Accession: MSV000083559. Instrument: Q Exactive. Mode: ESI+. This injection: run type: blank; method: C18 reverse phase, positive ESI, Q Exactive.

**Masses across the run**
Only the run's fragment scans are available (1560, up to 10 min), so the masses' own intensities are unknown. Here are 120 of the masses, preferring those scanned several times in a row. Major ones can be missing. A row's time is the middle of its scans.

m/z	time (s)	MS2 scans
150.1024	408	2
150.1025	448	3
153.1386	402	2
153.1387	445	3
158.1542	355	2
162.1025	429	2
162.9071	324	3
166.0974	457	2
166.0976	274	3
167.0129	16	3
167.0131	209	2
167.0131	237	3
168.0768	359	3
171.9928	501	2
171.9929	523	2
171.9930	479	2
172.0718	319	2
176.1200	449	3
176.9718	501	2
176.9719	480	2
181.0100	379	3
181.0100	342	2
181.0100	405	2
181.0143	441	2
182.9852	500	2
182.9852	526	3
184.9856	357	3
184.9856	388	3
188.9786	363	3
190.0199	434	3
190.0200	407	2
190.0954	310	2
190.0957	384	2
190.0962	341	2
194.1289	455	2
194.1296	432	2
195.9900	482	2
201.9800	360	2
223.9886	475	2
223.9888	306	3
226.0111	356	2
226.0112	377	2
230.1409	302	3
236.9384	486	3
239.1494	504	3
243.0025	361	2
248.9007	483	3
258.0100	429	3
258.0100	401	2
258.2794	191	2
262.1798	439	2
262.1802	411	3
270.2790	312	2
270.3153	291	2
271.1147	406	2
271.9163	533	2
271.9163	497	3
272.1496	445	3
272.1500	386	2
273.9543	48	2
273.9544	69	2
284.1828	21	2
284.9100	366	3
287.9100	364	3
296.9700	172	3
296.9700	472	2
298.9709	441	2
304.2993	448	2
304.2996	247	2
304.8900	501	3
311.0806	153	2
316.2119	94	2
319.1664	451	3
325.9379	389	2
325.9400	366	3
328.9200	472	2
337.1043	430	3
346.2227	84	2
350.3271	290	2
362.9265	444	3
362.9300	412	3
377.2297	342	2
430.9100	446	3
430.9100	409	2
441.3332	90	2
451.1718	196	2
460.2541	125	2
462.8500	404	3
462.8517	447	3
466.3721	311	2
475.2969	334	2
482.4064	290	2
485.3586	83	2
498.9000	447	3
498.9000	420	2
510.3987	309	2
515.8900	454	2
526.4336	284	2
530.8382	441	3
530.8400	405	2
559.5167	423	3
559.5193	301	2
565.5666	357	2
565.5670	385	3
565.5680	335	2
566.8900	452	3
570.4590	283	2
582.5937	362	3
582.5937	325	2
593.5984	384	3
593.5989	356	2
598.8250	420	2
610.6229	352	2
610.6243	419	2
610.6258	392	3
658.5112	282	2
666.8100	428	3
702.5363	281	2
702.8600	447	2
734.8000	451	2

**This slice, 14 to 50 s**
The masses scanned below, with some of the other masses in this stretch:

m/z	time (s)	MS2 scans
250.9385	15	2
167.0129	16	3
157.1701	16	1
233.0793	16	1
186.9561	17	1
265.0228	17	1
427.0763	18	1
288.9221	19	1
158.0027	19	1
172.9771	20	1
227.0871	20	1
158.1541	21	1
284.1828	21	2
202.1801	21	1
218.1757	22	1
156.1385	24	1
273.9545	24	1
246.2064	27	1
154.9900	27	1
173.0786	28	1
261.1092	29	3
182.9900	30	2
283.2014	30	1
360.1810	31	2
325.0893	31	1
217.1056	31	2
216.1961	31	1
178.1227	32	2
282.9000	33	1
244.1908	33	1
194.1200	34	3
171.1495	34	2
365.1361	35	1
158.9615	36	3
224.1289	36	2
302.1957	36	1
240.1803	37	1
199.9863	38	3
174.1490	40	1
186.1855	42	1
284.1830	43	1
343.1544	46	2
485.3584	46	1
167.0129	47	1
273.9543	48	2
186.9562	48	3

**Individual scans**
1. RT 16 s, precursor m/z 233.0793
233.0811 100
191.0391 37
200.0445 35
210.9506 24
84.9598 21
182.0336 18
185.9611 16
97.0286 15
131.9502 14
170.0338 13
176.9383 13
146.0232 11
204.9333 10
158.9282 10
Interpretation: No confident match or formula.

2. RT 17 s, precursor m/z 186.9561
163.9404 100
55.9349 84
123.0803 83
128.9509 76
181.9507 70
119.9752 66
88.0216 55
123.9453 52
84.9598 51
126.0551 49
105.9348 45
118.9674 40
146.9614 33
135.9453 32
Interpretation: Reads as inorganic or metal-containing ion.

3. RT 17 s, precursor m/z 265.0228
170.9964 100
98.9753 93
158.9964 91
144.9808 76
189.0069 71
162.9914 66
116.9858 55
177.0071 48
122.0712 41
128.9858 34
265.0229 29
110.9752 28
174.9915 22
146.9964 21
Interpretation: Probably not a sample metabolite as such: calcium adduct ion, CaC7H13O8+.

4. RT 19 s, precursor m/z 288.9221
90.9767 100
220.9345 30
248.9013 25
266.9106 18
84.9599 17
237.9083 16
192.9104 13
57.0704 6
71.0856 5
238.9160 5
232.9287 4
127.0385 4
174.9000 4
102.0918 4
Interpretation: Reads as inorganic or metal-containing ion.

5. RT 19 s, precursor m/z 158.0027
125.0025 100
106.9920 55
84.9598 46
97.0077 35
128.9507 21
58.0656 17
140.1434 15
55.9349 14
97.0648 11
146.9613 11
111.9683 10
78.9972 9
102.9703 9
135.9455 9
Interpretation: Not annotated.

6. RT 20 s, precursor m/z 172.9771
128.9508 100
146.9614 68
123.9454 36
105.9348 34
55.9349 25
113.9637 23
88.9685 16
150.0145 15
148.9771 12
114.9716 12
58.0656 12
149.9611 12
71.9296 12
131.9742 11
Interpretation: Reads as inorganic or metal-containing ion.

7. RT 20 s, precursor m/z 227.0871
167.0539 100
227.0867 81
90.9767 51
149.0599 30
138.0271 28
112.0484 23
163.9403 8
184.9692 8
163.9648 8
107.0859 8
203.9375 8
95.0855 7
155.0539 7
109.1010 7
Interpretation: Reads as metal adduct ion.

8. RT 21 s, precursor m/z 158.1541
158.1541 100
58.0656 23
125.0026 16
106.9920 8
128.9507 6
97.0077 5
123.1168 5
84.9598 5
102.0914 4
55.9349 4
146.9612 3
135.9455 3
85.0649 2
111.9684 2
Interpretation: C9H20NO+; most likely C9H19NO as [M+H]+. No structure assigned.

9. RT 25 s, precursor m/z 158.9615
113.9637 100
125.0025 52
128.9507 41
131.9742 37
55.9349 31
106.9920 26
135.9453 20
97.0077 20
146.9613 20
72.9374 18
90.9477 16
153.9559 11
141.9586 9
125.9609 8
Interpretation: Reads as salt cluster ion.

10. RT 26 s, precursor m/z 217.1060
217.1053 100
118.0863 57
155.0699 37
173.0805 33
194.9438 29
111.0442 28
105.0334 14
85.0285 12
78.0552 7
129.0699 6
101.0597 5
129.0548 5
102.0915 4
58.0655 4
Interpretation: Ion formula probably C9H14N4NaO+. This scan alone may not settle the call.

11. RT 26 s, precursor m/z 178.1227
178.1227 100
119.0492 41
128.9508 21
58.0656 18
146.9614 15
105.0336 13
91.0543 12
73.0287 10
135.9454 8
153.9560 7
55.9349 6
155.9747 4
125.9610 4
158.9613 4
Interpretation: C11H16NO+; most likely C11H16NO as [M]+. No structure assigned.
Annotated peaks: 58.0656 = C3H8N+ | 91.0543 = C7H7+ | 105.0336 = C7H5O+ | 119.0492 = C8H7O+ | 178.1227 = C11H16NO+ (precursor)
Possible structures for C11H16NO [M]+ (probability): 52% trimethyl(phenacyl)azanium, C[N+](C)(C)CC(=O)c1ccccc1 | 48% none of these

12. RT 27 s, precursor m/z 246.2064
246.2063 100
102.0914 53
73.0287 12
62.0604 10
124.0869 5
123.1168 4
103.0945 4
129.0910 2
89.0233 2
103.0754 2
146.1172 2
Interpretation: Likely CC1(C)CC(OCCO)CC(C)(C)N1CCO (C13H27NO3, [M+H]+).
Annotated peaks: 62.0604 = C2H8NO+ | 73.0287 = C3H5O2+ | 102.0914 = C5H12NO+ | 123.1168 = C9H15+ | 129.0910 = C7H13O2+ | 246.2063 = C13H28NO3+ (precursor)
Possible structures for C13H27NO3 [M+H]+ (probability): 72% CC1(C)CC(OCCO)CC(C)(C)N1CCO | 3% 1,3-bis(2-hydroxyethyl)-2,2,6,6-tetramethylpiperidin-4-ol, CC1(C)CC(O)C(CCO)C(C)(C)N1CCO | 25% none of these

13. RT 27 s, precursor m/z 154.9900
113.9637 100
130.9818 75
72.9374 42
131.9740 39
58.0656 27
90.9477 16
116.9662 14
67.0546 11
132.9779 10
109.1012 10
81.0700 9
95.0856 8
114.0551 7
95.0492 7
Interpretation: Reads as inorganic or metal-containing ion.

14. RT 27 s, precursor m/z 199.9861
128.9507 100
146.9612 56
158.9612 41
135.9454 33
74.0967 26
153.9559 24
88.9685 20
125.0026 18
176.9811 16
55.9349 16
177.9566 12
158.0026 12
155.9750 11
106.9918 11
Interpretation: Reads as inorganic or metal-containing ion.

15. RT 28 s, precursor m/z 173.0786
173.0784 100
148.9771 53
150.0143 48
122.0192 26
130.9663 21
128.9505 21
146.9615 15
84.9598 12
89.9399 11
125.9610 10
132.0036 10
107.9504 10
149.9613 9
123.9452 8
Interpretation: Ion formula probably C6H14NaO4+. This scan alone may not settle the call. Some main peaks are unassigned, so the spectrum may be mixed.

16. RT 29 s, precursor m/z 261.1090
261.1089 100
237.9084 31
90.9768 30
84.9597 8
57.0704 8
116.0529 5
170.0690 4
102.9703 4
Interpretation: The ion is C13H18NaO4+. This ion alone may not settle the call.

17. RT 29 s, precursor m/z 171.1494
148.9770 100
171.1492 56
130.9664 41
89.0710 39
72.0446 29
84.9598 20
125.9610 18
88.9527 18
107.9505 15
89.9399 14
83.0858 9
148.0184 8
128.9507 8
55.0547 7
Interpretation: Ion formula probably C9H19N2O+. Some main peaks are unassigned, so the spectrum may be mixed.

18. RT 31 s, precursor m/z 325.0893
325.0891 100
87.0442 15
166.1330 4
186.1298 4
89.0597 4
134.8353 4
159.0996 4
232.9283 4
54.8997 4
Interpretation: Ion formula probably C13H18NaO8+. This scan alone may not settle the call.

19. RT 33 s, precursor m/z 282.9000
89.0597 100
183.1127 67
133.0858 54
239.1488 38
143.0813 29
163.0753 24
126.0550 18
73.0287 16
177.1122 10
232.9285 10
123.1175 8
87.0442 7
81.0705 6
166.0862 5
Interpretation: By mass alone: 81.0705 C6H9+, 73.0287 C3H5O2+.

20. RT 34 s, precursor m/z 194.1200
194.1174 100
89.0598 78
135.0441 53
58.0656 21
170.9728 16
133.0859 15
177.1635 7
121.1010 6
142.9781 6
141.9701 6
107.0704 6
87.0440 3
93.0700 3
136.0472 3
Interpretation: C11H16NO2+; most likely C11H15NO2 as [M+H]+. No structure assigned.
Annotated peaks: 58.0656 = C3H8N+ | 121.1010 = C9H13+ | 135.0441 = C8H7O2+ | 194.1174 = C11H16NO2+ (precursor)

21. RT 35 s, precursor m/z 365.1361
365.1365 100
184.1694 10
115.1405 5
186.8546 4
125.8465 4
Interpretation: Ion formula probably C20H22NaO5+. This scan alone may not settle the call.

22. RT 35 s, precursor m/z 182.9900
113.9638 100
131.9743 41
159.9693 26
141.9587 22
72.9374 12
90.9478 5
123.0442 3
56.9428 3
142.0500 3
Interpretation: Reads as inorganic or metal-containing ion. This scan alone may not settle the call.

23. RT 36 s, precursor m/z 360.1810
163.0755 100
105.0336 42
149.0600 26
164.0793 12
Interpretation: [M+NH4]+ of C20H22O5; best candidate, uncertain: Di(propylene glycol) dibenzoate, CC(COCC(C)OC(=O)c1ccccc1)OC(=O)c1ccccc1. Likely class: Benzene and substituted derivatives.
Annotated peaks: 105.0336 = C7H5O+ | 149.0600 = C9H9O2+ | 163.0755 = C10H11O2+
Possible structures for C20H22O5 [M+NH4]+ (probability): 61% Di(propylene glycol) dibenzoate, CC(COCC(C)OC(=O)c1ccccc1)OC(=O)c1ccccc1 | 14% 2-(2-benzoyloxypropoxy)propyl benzoate, CC(COC(=O)c1ccccc1)OCC(C)OC(=O)c1ccccc1 | 6% 2-(1-benzoyloxypropan-2-yloxy)propyl benzoate, CC(COC(=O)c1ccccc1)OC(C)COC(=O)c1ccccc1 | 4% 3-(3-benzoyloxypropoxy)propyl benzoate, O=C(OCCCOCCCOC(=O)c1ccccc1)c1ccccc1 | 15% none of these

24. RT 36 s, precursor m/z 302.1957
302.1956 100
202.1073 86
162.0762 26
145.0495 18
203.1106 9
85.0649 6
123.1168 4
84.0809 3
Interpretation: Likely CC1(C)CC(O)CC(C)(C)N1CCOC(=O)CCC(=O)O (C15H27NO5, [M+H]+).
Annotated peaks: 85.0649 = C5H9O+ | 123.1168 = C9H15+ | 145.0495 = C6H9O4+ (*CCOC(=O)CCC(=O)O) | 162.0762 = C6H12NO4+ | 202.1073 = C9H16NO4+ | 302.1956 = C15H28NO5+ (precursor)
Possible structures for C15H27NO5 [M+H]+ (probability): 73% CC1(C)CC(O)CC(C)(C)N1CCOC(=O)CCC(=O)O | 27% none of these

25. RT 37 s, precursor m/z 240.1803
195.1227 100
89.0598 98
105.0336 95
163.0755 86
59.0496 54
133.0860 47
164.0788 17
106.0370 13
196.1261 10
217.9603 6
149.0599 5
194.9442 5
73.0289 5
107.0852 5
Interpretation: The ion is C10H26NO5+. This scan alone may not settle the call.

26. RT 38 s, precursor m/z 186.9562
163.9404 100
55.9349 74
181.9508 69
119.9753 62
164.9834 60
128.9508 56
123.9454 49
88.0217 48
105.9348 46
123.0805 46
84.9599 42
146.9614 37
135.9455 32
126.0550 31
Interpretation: Reads as inorganic or metal-containing ion.

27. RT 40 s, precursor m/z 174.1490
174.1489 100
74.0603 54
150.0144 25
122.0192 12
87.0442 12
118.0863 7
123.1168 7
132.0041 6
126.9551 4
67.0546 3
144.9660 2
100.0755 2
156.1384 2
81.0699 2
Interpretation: [M+H]+ of C9H19NO2; probably CC1(C)CC(O)CC(C)(C)N1O or a near isomer.
Annotated peaks: 67.0546 = C5H7+ | 74.0603 = C3H8NO+ | 81.0699 = C6H9+ | 87.0442 = C4H7O2+ | 100.0755 = C5H10NO+ | 118.0863 = C5H12NO2+ | 156.1384 = C9H18NO+ | 174.1489 = C9H20NO2+ (precursor)
Possible structures for C9H19NO2 [M+H]+ (probability): 47% CC1(C)CC(O)CC(C)(C)N1O | 4% (2,2,5,5-tetramethyl-1-oxidopyrrolidin-1-ium-3-yl)methanol, CC1(C)CC(CO)C(C)(C)[NH+]1[O-] | 49% none of these

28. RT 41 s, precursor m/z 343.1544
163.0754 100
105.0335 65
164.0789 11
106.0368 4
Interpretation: [M+H]+ of C20H22O5; best candidate, uncertain: Di(propylene glycol) dibenzoate, CC(COCC(C)OC(=O)c1ccccc1)OC(=O)c1ccccc1. Likely class: Benzene and substituted derivatives.
Annotated peaks: 105.0335 = C7H5O+ | 163.0754 = C10H11O2+
Possible structures for C20H22O5 [M+H]+ (probability): 61% Di(propylene glycol) dibenzoate, CC(COCC(C)OC(=O)c1ccccc1)OC(=O)c1ccccc1 | 11% 2-(2-benzoyloxypropoxy)propyl benzoate, CC(COC(=O)c1ccccc1)OCC(C)OC(=O)c1ccccc1 | 10% 3-(3-benzoyloxypropoxy)propyl benzoate, O=C(OCCCOCCCOC(=O)c1ccccc1)c1ccccc1 | 9% 2-(1-benzoyloxypropan-2-yloxy)propyl benzoate, CC(COC(=O)c1ccccc1)OC(C)COC(=O)c1ccccc1 | 9% none of these

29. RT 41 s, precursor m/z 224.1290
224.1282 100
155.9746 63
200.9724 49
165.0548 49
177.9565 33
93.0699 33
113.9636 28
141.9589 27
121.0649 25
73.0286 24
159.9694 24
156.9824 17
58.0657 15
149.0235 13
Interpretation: The ion is C12H18NO3+. This scan alone may not settle the call. Some main peaks are unassigned, so the spectrum may be mixed.

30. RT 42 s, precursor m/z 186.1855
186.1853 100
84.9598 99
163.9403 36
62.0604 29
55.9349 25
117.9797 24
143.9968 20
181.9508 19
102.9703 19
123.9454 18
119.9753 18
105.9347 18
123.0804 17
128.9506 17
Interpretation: Ion formula probably C11H24NO+. This scan alone may not settle the call. Some main peaks are unassigned, so the spectrum may be mixed.

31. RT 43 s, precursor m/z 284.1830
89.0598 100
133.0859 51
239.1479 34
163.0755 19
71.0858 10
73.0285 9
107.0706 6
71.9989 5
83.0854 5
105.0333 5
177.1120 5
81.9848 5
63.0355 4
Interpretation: By mass alone: 107.0706 C4H11O3+, 89.0598 C4H9O2+, 83.0854 C6H11+, 73.0285 C3H5O2+, 71.0858 C5H11+. Possible markers: 89.0598 (polyethylene glycol unit).

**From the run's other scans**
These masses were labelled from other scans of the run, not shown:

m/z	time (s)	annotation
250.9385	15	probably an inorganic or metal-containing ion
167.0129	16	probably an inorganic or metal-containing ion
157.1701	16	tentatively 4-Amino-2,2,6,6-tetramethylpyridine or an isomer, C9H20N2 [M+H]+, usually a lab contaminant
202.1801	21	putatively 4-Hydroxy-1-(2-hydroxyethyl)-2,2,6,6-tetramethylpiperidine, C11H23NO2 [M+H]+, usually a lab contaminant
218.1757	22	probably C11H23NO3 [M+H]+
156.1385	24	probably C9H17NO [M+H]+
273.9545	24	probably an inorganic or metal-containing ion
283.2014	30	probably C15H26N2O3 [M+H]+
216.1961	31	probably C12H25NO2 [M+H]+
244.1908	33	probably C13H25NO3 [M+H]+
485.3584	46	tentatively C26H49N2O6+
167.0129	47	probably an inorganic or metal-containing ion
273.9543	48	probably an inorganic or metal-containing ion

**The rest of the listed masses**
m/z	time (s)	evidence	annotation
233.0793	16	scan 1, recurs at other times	unknown (perhaps background, or a peak's tail)
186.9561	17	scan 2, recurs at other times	probably an inorganic or metal-containing ion (perhaps background, or a peak's tail)
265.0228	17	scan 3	probably a calcium adduct ion
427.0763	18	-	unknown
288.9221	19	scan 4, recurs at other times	probably an inorganic or metal-containing ion (perhaps background, or a peak's tail)
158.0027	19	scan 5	unknown
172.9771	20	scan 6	probably an inorganic or metal-containing ion
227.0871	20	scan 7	probably a metal adduct ion
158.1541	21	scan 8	probably C9H19NO [M+H]+
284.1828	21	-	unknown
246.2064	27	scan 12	likely CC1(C)CC(OCCO)CC(C)(C)N1CCO, C13H27NO3 [M+H]+, usually a lab contaminant
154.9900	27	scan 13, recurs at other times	probably an inorganic or metal-containing ion (perhaps background, or a peak's tail)
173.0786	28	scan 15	tentatively C6H14NaO4+ (the spectrum may be mixed)
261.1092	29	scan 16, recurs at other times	probably C13H18NaO4+ (perhaps background, or a peak's tail)
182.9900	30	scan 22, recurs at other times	probably an inorganic or metal-containing ion (perhaps background, or a peak's tail)
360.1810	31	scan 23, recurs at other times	tentatively Di(propylene glycol) dibenzoate, C20H22O5 [M+NH4]+, usually a lab contaminant (perhaps background, or a peak's tail)
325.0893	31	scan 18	tentatively C13H18NaO8+
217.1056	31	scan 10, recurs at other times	tentatively C9H14N4NaO+ (perhaps background, or a peak's tail)
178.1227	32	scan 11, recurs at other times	probably C11H16NO [M]+ (perhaps background, or a peak's tail)
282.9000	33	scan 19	unknown
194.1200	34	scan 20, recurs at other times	probably C11H15NO2 [M+H]+ (perhaps background, or a peak's tail)
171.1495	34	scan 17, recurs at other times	tentatively C9H19N2O+ (the spectrum may be mixed) (perhaps background, or a peak's tail)
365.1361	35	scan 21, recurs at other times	tentatively C20H22NaO5+ (perhaps background, or a peak's tail)
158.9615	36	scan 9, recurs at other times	probably a salt cluster ion (perhaps background, or a peak's tail)
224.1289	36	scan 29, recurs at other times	probably C12H18NO3+ (the spectrum may be mixed) (perhaps background, or a peak's tail)
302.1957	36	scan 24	likely CC1(C)CC(O)CC(C)(C)N1CCOC(=O)CCC(=O)O, C15H27NO5 [M+H]+, usually a lab contaminant
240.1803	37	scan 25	probably C10H26NO5+
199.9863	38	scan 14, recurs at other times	probably an inorganic or metal-containing ion (perhaps background, or a peak's tail)
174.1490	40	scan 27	likely CC1(C)CC(O)CC(C)(C)N1O or an isomer, C9H19NO2 [M+H]+
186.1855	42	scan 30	tentatively C11H24NO+ (the spectrum may be mixed)
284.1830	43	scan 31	unknown
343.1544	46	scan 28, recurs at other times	tentatively Di(propylene glycol) dibenzoate, C20H22O5 [M+H]+, usually a lab contaminant (perhaps background, or a peak's tail)
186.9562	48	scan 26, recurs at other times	probably an inorganic or metal-containing ion (perhaps background, or a peak's tail)